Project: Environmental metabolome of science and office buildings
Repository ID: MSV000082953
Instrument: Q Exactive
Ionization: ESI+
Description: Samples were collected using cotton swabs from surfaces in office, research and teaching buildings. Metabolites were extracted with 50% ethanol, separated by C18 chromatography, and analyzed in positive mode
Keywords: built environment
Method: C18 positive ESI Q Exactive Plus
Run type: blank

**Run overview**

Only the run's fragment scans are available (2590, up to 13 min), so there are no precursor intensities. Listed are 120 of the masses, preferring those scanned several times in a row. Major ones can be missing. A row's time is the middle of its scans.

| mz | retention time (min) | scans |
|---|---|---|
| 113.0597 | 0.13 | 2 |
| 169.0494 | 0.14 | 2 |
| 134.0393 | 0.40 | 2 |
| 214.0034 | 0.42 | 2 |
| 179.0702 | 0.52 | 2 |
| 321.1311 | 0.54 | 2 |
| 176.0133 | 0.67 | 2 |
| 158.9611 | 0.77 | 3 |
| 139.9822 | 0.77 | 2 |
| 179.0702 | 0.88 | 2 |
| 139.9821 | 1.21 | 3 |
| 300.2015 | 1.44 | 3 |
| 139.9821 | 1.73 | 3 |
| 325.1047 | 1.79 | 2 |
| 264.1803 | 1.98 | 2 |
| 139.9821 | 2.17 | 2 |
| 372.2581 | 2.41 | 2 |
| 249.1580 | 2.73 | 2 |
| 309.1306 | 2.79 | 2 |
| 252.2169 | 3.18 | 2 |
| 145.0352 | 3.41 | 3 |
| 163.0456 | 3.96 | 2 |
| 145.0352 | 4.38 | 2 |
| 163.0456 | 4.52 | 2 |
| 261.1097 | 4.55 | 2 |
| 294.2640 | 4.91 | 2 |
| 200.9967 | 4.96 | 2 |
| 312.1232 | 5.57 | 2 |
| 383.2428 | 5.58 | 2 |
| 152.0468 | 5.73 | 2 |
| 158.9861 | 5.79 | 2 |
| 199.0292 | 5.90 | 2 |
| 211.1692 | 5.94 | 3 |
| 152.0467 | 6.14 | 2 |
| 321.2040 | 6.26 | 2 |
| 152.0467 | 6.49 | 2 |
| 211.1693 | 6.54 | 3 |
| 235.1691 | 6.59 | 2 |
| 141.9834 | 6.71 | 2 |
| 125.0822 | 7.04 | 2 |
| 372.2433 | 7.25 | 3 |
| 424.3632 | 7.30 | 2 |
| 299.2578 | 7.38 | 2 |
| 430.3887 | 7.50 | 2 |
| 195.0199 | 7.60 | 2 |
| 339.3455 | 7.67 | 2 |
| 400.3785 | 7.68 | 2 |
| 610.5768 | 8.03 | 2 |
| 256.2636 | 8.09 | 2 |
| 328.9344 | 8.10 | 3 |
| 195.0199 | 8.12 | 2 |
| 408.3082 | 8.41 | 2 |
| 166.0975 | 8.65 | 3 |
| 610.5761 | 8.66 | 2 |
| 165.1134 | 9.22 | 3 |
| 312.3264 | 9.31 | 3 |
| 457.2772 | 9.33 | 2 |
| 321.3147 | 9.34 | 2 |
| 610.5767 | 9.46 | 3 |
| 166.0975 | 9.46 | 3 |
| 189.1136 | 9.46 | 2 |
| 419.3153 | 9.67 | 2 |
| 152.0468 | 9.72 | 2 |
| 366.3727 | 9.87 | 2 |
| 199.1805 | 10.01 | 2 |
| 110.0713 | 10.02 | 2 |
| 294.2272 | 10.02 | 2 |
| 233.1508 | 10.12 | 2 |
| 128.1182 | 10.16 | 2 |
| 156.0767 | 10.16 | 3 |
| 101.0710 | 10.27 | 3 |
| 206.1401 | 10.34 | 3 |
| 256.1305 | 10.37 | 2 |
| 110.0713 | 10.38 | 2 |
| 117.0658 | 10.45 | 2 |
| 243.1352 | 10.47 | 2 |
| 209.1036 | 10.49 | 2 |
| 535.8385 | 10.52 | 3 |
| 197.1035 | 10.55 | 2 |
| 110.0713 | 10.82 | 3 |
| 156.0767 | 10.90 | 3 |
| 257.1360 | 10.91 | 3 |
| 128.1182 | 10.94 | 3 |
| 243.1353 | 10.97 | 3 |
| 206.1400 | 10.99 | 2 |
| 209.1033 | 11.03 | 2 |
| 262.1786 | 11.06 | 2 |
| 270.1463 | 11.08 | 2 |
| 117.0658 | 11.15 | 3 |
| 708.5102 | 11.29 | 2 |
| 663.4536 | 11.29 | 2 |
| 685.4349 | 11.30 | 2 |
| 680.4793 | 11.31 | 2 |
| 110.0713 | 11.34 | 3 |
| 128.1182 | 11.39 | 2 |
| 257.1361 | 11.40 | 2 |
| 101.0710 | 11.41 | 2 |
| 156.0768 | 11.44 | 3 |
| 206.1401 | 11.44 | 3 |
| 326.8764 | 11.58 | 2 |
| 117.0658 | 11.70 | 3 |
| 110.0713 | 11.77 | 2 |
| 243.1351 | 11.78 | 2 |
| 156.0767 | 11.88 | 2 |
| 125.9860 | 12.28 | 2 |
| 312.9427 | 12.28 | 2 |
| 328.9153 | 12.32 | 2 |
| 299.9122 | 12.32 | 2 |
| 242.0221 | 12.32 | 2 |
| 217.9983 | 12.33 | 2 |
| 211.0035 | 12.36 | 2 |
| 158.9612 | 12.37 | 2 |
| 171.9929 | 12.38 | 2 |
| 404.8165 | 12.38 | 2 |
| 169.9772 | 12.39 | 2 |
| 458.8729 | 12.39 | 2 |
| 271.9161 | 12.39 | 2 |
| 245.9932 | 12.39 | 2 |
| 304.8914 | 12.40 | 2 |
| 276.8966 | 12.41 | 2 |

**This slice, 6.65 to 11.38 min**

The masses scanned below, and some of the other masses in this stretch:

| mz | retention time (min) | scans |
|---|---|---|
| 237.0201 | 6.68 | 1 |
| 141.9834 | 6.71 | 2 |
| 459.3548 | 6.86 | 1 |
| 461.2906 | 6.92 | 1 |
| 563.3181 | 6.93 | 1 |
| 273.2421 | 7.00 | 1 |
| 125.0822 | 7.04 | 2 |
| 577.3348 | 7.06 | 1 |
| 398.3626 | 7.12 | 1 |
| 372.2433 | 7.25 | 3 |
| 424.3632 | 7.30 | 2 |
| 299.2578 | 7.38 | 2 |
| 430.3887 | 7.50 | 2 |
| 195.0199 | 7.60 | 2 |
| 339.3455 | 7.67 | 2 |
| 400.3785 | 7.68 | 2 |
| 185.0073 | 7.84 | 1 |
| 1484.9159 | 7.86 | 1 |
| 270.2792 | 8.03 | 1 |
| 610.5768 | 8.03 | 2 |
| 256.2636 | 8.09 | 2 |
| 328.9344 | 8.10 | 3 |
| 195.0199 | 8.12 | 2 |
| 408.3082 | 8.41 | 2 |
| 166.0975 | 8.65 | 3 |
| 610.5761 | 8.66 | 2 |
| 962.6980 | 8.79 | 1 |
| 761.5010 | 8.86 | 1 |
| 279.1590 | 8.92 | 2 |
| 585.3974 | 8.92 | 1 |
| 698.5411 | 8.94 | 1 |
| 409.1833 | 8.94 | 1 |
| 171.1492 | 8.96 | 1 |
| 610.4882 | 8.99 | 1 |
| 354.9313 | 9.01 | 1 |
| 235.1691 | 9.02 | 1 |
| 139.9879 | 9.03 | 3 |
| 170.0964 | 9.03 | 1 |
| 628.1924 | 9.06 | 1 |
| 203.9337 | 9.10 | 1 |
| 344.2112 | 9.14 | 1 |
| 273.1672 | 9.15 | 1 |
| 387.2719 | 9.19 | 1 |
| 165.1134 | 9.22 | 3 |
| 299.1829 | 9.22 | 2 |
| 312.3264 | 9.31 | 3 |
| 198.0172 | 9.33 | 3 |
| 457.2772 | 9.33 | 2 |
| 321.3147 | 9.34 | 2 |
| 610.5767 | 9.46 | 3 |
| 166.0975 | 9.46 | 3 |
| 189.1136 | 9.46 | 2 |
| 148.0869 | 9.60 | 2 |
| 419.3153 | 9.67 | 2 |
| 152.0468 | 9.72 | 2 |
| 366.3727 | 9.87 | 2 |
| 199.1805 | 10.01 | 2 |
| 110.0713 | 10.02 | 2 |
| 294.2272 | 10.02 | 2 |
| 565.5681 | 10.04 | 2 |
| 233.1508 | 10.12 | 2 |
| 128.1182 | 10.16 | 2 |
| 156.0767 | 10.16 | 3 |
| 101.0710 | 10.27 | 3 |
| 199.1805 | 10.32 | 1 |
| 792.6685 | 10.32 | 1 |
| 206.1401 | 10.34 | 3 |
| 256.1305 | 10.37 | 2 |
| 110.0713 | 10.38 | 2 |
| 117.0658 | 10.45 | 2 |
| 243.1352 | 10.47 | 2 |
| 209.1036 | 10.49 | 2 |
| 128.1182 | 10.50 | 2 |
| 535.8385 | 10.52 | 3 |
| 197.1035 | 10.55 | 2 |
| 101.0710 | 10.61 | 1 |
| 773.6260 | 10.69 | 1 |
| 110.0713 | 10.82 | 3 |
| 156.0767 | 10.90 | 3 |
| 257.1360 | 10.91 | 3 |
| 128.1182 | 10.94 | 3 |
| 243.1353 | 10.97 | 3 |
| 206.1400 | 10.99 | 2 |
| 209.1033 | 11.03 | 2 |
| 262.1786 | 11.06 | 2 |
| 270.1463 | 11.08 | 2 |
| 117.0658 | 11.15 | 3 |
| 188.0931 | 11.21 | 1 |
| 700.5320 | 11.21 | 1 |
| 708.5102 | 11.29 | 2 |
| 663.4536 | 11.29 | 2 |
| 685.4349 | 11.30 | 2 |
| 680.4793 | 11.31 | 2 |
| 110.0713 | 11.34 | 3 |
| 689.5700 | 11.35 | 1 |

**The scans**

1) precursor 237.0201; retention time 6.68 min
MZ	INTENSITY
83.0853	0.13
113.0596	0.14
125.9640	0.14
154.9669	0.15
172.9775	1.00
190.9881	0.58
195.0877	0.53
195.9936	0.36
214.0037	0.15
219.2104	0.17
Reads as inorganic or metal-containing ion.

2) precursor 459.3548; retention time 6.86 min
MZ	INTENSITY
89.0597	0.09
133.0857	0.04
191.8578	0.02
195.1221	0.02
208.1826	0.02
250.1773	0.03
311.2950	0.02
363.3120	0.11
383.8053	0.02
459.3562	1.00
Fragments with one fitting formula: 133.0857 C6H13O3+, 89.0597 C4H9O2+. Formula: undetermined. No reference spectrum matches.

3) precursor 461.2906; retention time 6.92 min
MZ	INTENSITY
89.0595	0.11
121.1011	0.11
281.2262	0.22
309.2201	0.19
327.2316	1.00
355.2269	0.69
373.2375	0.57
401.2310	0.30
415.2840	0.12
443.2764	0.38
The ion is C27H41O6+. Class: Prenol lipids.
Peak formulas, by exact mass: m/z 121.1011 C9H13+; m/z 281.2262 C21H29+; m/z 327.2316 C22H31O2+; m/z 355.2269 C23H31O3+; m/z 373.2375 C23H33O4+ loss of C4H8O2; m/z 401.2310 C24H33O5+ loss of C3H8O; m/z 415.2840 C26H39O4+ loss of CH2O2

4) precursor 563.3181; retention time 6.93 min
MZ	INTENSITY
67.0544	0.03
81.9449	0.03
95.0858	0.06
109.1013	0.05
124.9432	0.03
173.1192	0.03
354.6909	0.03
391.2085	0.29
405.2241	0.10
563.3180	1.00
Fragments with one fitting formula: 109.1013 C8H13+, 95.0858 C7H11+, 67.0544 C5H7+. Formula: undetermined. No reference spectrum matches.

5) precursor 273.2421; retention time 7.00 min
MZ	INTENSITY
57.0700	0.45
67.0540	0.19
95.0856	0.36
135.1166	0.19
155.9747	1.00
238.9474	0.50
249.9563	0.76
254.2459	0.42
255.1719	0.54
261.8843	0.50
Likely formula C16H32O3 ([M+H]+, ion C16H33O3+).

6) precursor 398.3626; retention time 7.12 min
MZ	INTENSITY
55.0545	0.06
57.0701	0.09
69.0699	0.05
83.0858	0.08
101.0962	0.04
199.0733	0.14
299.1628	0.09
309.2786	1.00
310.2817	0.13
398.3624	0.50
The ion is C24H48NO3+. Class: Fatty Acyls.
Peak formulas, by exact mass: m/z 55.0545 C4H7+; m/z 57.0701 C4H9+; m/z 69.0699 C5H9+; m/z 83.0858 C6H11+; m/z 101.0962 C6H13O+; m/z 309.2786 C20H37O2+ loss of C4H11NO; m/z 398.3624 C24H48NO3+ (precursor)
Candidates for C24H48NO3 [M]+, with the chance of each: CCCCCCCCC=CCCCCCCCC(=O)OCC[N+](C)(C)CCO (46%); something else (54%)

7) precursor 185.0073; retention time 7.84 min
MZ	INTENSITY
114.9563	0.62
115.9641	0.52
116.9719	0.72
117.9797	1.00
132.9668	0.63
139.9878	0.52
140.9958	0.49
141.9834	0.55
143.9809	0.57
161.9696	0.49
Reads as inorganic or metal-containing ion.

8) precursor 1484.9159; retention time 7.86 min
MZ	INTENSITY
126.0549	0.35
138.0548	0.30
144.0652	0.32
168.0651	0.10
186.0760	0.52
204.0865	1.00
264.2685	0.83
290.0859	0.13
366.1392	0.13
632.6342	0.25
Tentatively CCCCCCCCCCCCCC=CC(O)C(COC1OC(CO)C(OC2OC(CO)C(OC3OC(CO)C(O)C(O)C3NC(C)=O)C(OC3(C(=O)O)CC(O)C(NC(=O)CO)C(C(O)C(O)CO)O3)C2O)C(O)C1O)NC(=O)CCCCCCCCCCCCCCCCCCCCCCC or a related isomer (C73H133N3O27, [M+H]+). Class: Sphingolipids.
Peak formulas, by exact mass: m/z 126.0549 C6H8NO2+; m/z 138.0548 C7H8NO2+; m/z 144.0652 C6H10NO3+; m/z 168.0651 C8H10NO3+; m/z 186.0760 C8H12NO4+; m/z 204.0865 C8H14NO5+; m/z 264.2685 C18H34N+; m/z 366.1392 C14H24NO10+

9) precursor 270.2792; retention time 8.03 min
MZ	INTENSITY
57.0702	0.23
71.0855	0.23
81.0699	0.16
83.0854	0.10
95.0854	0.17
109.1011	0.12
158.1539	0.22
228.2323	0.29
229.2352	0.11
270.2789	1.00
Likely formula C17H35NO ([M+H]+, ion C17H36NO+).
Peak formulas, by exact mass: m/z 57.0702 C4H9+; m/z 71.0855 C5H11+; m/z 81.0699 C6H9+; m/z 83.0854 C6H11+; m/z 95.0854 C7H11+; m/z 109.1011 C8H13+; m/z 158.1539 C9H20NO+; m/z 228.2323 C14H30NO+ loss of C3H6; m/z 270.2789 C17H36NO+ (precursor)

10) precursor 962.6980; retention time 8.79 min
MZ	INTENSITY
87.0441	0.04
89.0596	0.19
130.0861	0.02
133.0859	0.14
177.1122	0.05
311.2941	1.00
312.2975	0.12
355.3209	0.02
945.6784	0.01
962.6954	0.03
Likely formula C48H96O17 ([M+NH4]+, ion C48H100NO17+).
Peak formulas, by exact mass: m/z 89.0596 C4H9O2+; m/z 133.0859 C6H13O3+; m/z 177.1122 C8H17O4+; m/z 311.2941 C20H39O2+; m/z 962.6954 C48H100NO17+ (precursor)
Candidates for C48H96O17 [M+NH4]+, with the chance of each: CCCCCCCCCCCCCCCCCC(=O)OCCOCCOCCOCCOCCOCCOCCOCCOCCOCCOCCOCCOCCOCCOCCO (in silico) (20%); something else (80%)

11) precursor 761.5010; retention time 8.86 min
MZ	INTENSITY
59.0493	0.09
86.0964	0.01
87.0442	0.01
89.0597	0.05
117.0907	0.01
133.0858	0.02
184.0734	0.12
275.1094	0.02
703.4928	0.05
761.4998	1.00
Fragments with one fitting formula: 133.0858 C6H13O3+, 117.0907 C6H13O2+, 89.0597 C4H9O2+, 87.0442 C4H7O2+, 86.0964 C5H12N+, 59.0493 C3H7O+. Formula: undetermined. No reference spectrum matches.

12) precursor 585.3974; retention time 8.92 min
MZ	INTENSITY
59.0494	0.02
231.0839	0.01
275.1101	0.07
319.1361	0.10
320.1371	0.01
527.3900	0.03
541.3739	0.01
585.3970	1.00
Likely CCCCCCCCCCCCCCCCCC(=O)OCCOCCOCCOCCOCCOCC(=O)O or a close isomer (C30H58O9, [M+Na]+).
Peak formulas, by exact mass: m/z 59.0494 C3H7O+; m/z 231.0839 C8H16NaO6+; m/z 275.1101 C10H20NaO7+; m/z 319.1361 C12H24NaO8+; m/z 527.3900 C28H56NaO7+ loss of C2H2O2; m/z 585.3970 C30H58NaO9+ (precursor)

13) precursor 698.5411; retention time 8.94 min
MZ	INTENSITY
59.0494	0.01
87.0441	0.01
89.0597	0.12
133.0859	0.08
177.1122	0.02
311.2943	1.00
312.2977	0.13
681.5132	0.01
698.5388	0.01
Likely CCCCCCCCCCCCCCCCCC(=O)OCCOCCOCCOCCOCCOCCOCCOCCOCCO or a close isomer (C36H72O11, [M+NH4]+). Class: Fatty Acyls.
Peak formulas, by exact mass: m/z 89.0597 C4H9O2+; m/z 133.0859 C6H13O3+; m/z 311.2943 C20H39O2+; m/z 698.5388 C36H76NO11+ (precursor)

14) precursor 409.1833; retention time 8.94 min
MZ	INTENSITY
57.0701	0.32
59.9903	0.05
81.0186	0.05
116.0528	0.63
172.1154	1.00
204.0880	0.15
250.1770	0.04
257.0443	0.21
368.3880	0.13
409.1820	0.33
Best ion formula, uncertain: C19H30NaO8+. Another ion of the same compound would help confirm this. Some main peaks are unassigned, so the spectrum may be mixed.

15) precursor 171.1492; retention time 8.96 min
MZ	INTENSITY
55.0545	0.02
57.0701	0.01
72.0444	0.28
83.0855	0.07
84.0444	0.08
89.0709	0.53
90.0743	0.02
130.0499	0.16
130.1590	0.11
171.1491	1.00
Likely formula C9H18N2O ([M+H]+, ion C9H19N2O+).
Peak formulas, by exact mass: m/z 72.0444 C3H6NO+ loss of C6H13N; m/z 83.0855 C6H11+ loss of C3H8N2O; m/z 84.0444 C4H6NO+ loss of C5H13N; m/z 89.0709 C3H9N2O+ loss of C6H10; m/z 171.1491 C9H19N2O+ (precursor)
Candidates for C9H18N2O [M+H]+, with the chance of each: 3-Cyclohexyl-1,1-dimethylurea, CN(C)C(=O)NC1CCCCC1 (24%); something else (76%)

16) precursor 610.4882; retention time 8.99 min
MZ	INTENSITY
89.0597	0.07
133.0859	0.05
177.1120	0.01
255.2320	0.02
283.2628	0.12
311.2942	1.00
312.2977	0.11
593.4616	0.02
Tentatively CCCCCCCCCCCCCCCCCC(=O)OCCOCCOCCOCCOCCOCCOCCO or a related isomer (C32H64O9, [M+NH4]+).
Peak formulas, by exact mass: m/z 283.2628 C18H35O2+; m/z 311.2942 C20H39O2+

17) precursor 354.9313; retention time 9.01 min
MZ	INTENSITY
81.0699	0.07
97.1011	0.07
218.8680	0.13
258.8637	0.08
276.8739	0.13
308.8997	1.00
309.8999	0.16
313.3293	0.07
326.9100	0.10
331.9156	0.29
Reads as inorganic or metal-containing ion.

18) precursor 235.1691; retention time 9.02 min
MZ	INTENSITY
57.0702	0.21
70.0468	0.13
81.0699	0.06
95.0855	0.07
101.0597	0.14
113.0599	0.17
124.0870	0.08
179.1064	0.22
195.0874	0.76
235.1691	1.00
The ion is C15H23O2+.

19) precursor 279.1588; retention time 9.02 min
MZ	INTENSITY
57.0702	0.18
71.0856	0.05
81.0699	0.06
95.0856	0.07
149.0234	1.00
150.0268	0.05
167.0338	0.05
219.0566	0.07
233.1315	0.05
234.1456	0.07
Tentatively Dibutyl phthalate, CCCCOC(=O)c1ccccc1C(=O)OCCCC or a related isomer (C16H22O4, [M+H]+). Class: Benzene and substituted derivatives.
Peak formulas, by exact mass: m/z 57.0702 C4H9+; m/z 71.0856 C5H11+; m/z 81.0699 C6H9+; m/z 95.0856 C7H11+; m/z 149.0234 C8H5O3+; m/z 167.0338 C8H7O4+

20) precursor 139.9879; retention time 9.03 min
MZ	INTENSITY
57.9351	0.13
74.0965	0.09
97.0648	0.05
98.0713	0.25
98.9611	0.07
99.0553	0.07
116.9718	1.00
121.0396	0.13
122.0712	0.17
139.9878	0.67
Reads as inorganic or metal-containing ion. A better scan would help confirm this.

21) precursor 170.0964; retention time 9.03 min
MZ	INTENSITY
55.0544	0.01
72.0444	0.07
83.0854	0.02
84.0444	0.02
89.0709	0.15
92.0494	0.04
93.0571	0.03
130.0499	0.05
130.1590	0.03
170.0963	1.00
The ion is C12H12N+.

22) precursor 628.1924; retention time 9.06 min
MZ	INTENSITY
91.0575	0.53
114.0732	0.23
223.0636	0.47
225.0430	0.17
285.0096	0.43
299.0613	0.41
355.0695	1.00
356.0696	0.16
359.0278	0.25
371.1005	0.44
Reads as siloxane background ion.

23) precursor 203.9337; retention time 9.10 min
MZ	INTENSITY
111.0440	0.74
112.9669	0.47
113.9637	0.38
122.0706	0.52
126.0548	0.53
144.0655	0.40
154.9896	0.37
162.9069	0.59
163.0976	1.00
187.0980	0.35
Formula: undetermined. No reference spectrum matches.

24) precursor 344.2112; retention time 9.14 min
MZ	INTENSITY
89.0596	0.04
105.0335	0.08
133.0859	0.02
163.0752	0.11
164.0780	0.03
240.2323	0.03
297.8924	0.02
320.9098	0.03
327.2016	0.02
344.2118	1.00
Fragments with one fitting formula: 133.0859 C6H13O3+, 89.0596 C4H9O2+. Formula: undetermined. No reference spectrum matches.

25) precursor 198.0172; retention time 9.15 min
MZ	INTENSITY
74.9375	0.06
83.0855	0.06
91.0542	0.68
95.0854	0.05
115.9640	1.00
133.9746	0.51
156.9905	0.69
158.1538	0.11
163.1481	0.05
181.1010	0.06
Formula: undetermined. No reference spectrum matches.

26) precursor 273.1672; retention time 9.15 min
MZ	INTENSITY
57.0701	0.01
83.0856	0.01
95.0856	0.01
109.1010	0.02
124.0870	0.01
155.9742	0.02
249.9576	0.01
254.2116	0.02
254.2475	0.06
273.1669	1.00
Fragments with one fitting formula: 124.0870 C6H10N3+, 109.1010 C8H13+, 95.0856 C7H11+, 83.0856 C6H11+, 57.0701 C4H9+. Formula: undetermined. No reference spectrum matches.

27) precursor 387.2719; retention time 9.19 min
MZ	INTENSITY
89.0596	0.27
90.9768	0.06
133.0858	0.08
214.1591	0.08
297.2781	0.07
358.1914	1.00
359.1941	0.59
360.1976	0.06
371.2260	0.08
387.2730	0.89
Fragments with one fitting formula: 133.0858 C6H13O3+, 89.0596 C4H9O2+. Formula: undetermined. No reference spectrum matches.

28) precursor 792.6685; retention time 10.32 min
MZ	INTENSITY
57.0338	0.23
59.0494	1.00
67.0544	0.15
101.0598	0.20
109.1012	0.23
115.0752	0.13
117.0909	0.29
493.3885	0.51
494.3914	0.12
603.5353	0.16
Best ion formula, uncertain: C48H90NO7+.
Peak formulas, by exact mass: m/z 57.0338 C3H5O+; m/z 59.0494 C3H7O+; m/z 67.0544 C5H7+; m/z 101.0598 C5H9O2+; m/z 109.1012 C8H13+; m/z 115.0752 C6H11O2+; m/z 117.0909 C6H13O2+; m/z 493.3885 C30H53O5+; m/z 603.5353 C39H71O4+

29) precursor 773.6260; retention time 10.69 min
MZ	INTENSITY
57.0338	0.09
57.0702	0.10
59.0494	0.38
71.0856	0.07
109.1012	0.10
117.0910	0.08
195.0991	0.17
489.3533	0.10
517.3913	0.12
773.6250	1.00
Fragments with one fitting formula: 117.0910 C6H13O2+, 109.1012 C8H13+, 71.0856 C5H11+, 59.0494 C3H7O+, 57.0702 C4H9+, 57.0338 C3H5O+. Formula: undetermined. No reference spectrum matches.

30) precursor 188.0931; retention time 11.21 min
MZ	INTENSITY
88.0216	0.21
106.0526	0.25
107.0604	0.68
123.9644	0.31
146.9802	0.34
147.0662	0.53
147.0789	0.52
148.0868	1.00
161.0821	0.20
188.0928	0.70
Best ion formula, uncertain: C9H10N5+.
Peak formulas, by exact mass: m/z 106.0526 C6H6N2+•; m/z 107.0604 C6H7N2+ loss of C3H3N3; m/z 147.0662 C7H7N4+ loss of C2H3N; m/z 147.0789 C8H9N3+•; m/z 148.0868 C8H10N3+ loss of CN2; m/z 161.0821 C8H9N4+ loss of HCN; m/z 188.0928 C9H10N5+ (precursor)

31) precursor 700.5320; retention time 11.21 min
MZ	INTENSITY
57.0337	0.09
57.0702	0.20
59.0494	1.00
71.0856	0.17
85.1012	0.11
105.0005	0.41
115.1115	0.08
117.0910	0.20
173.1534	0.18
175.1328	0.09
Fragments with one fitting formula: 173.1534 C10H21O2+, 117.0910 C6H13O2+, 115.1115 C7H15O+, 85.1012 C6H13+, 71.0856 C5H11+, 59.0494 C3H7O+, 57.0702 C4H9+, 57.0337 C3H5O+. Formula: undetermined. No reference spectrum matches.

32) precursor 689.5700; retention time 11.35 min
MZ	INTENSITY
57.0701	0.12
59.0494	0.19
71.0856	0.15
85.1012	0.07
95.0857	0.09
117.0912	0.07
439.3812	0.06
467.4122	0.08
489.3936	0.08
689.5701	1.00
Fragments with one fitting formula: 117.0912 C6H13O2+, 95.0857 C7H11+, 85.1012 C6H13+, 71.0856 C5H11+, 59.0494 C3H7O+, 57.0701 C4H9+. Formula: undetermined. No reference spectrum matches.

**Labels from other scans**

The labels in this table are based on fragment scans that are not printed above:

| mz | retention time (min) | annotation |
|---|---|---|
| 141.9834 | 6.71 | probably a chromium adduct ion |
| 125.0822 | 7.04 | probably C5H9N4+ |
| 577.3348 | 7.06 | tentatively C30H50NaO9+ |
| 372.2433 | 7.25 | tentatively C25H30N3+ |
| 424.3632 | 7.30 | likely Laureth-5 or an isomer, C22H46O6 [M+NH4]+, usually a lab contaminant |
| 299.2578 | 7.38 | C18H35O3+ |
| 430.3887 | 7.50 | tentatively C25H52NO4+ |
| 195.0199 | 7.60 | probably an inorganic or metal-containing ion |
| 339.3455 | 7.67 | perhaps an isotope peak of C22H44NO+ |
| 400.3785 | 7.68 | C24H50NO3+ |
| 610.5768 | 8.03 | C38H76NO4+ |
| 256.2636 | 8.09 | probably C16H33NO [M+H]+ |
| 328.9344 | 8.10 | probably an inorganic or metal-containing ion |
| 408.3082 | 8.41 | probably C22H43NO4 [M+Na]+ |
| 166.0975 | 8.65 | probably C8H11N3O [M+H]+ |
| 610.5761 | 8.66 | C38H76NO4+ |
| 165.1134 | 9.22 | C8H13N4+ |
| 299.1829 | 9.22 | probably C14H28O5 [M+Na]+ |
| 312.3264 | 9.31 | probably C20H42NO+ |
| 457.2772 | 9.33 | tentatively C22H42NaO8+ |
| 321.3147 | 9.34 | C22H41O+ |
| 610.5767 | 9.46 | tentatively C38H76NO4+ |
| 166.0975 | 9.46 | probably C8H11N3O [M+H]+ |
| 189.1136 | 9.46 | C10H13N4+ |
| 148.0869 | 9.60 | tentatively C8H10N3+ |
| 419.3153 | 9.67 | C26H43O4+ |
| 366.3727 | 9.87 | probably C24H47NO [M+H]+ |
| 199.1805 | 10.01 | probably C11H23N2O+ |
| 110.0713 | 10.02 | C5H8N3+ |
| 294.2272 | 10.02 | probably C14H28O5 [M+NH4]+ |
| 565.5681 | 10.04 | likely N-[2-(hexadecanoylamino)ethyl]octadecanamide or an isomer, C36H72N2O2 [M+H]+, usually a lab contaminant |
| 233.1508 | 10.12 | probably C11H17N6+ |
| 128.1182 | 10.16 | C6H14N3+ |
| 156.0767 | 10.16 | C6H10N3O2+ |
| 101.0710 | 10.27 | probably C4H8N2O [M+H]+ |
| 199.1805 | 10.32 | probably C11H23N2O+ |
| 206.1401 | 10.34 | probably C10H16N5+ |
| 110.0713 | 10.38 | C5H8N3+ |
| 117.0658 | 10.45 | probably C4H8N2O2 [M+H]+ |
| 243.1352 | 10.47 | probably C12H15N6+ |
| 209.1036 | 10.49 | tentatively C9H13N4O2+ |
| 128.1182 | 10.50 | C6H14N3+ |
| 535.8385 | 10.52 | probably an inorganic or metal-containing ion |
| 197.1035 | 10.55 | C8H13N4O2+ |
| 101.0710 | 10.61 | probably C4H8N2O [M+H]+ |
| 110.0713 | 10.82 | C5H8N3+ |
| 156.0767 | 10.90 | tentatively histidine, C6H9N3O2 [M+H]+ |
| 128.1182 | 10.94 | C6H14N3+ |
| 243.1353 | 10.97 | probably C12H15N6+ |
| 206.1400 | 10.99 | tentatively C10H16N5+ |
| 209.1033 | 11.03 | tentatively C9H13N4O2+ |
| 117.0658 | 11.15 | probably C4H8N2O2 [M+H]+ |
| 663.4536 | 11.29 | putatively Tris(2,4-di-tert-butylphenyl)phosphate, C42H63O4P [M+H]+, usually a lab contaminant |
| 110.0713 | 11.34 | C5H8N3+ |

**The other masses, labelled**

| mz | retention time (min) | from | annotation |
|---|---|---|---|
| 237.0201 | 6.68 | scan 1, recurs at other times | probably an inorganic or metal-containing ion (perhaps background, or a peak's tail) |
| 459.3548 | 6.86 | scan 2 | unlabelled |
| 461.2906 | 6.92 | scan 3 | C27H41O6+ |
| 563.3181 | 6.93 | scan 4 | unlabelled |
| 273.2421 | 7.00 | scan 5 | probably C16H32O3 [M+H]+ |
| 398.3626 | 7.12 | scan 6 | C24H48NO3+ |
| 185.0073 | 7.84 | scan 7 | probably an inorganic or metal-containing ion |
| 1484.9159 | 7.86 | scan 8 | tentatively CCCCCCCCCCCCCC=CC(O)C(COC1OC(CO)C(OC2OC(CO)C(OC3OC(CO)C(O)C(O)C3NC(C)=O)C(OC3(C(=O)O)CC(O)C(NC(=O)CO)C(C(O)C(O)CO)O3)C2O)C(O)C1O)NC(=O)CCCCCCCCCCCCCCCCCCCCCCC or an isomer, C73H133N3O27 [M+H]+ |
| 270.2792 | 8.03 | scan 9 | probably C17H35NO [M+H]+ |
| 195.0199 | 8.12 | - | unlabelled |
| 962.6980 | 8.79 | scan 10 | probably C48H96O17 [M+NH4]+ |
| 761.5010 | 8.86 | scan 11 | unlabelled |
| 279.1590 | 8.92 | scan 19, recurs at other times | tentatively Dibutyl phthalate or an isomer, C16H22O4 [M+H]+, usually a lab contaminant (perhaps background, or a peak's tail) |
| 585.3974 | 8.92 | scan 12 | likely CCCCCCCCCCCCCCCCCC(=O)OCCOCCOCCOCCOCCOCC(=O)O or an isomer, C30H58O9 [M+Na]+, usually a lab contaminant |
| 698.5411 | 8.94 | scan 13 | likely CCCCCCCCCCCCCCCCCC(=O)OCCOCCOCCOCCOCCOCCOCCOCCOCCO or an isomer, C36H72O11 [M+NH4]+, usually a lab contaminant |
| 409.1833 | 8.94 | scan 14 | tentatively C19H30NaO8+ (the spectrum may be mixed) |
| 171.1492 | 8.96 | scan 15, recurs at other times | probably C9H18N2O [M+H]+ (perhaps background, or a peak's tail) |
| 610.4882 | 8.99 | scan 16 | tentatively CCCCCCCCCCCCCCCCCC(=O)OCCOCCOCCOCCOCCOCCOCCO or an isomer, C32H64O9 [M+NH4]+, usually a lab contaminant |
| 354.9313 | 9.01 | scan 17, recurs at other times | probably an inorganic or metal-containing ion (perhaps background, or a peak's tail) |
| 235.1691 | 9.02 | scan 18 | probably C15H23O2+ |
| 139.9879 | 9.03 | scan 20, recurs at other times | probably an inorganic or metal-containing ion (perhaps background, or a peak's tail) |
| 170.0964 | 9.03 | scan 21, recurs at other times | probably C12H12N+ (perhaps background, or a peak's tail) |
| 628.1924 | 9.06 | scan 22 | probably a siloxane background ion |
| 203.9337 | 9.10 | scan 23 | unlabelled |
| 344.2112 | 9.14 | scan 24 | unlabelled |
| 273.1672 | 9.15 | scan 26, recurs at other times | unlabelled (perhaps background, or a peak's tail) |
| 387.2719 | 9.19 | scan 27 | unlabelled |
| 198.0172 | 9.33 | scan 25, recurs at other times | unlabelled (perhaps background, or a peak's tail) |
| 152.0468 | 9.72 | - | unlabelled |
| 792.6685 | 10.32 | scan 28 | tentatively C48H90NO7+ |
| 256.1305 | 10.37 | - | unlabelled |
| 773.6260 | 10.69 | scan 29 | unlabelled |
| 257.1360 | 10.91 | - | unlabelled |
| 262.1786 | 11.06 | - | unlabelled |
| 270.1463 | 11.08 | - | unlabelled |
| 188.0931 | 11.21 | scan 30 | tentatively C9H10N5+ |
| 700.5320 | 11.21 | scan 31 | unlabelled |
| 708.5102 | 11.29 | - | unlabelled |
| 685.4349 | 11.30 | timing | probably [M+Na]+ of the molecule that gives 663.4536 (putatively Tris(2,4-di-tert-butylphenyl)phosphate), usually a lab contaminant |
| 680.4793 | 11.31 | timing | probably [M+NH4]+ of the molecule that gives 663.4536 (putatively Tris(2,4-di-tert-butylphenyl)phosphate), usually a lab contaminant |
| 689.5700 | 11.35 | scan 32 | unlabelled |

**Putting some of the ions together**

- At 11.29 min, 3 masses probably come from one molecule, putatively Tris(2,4-di-tert-butylphenyl)phosphate (C42H63O4P), usually a lab contaminant: 663.4536 [M+H]+, 685.4349 [M+Na]+ and 680.4793 [M+NH4]+.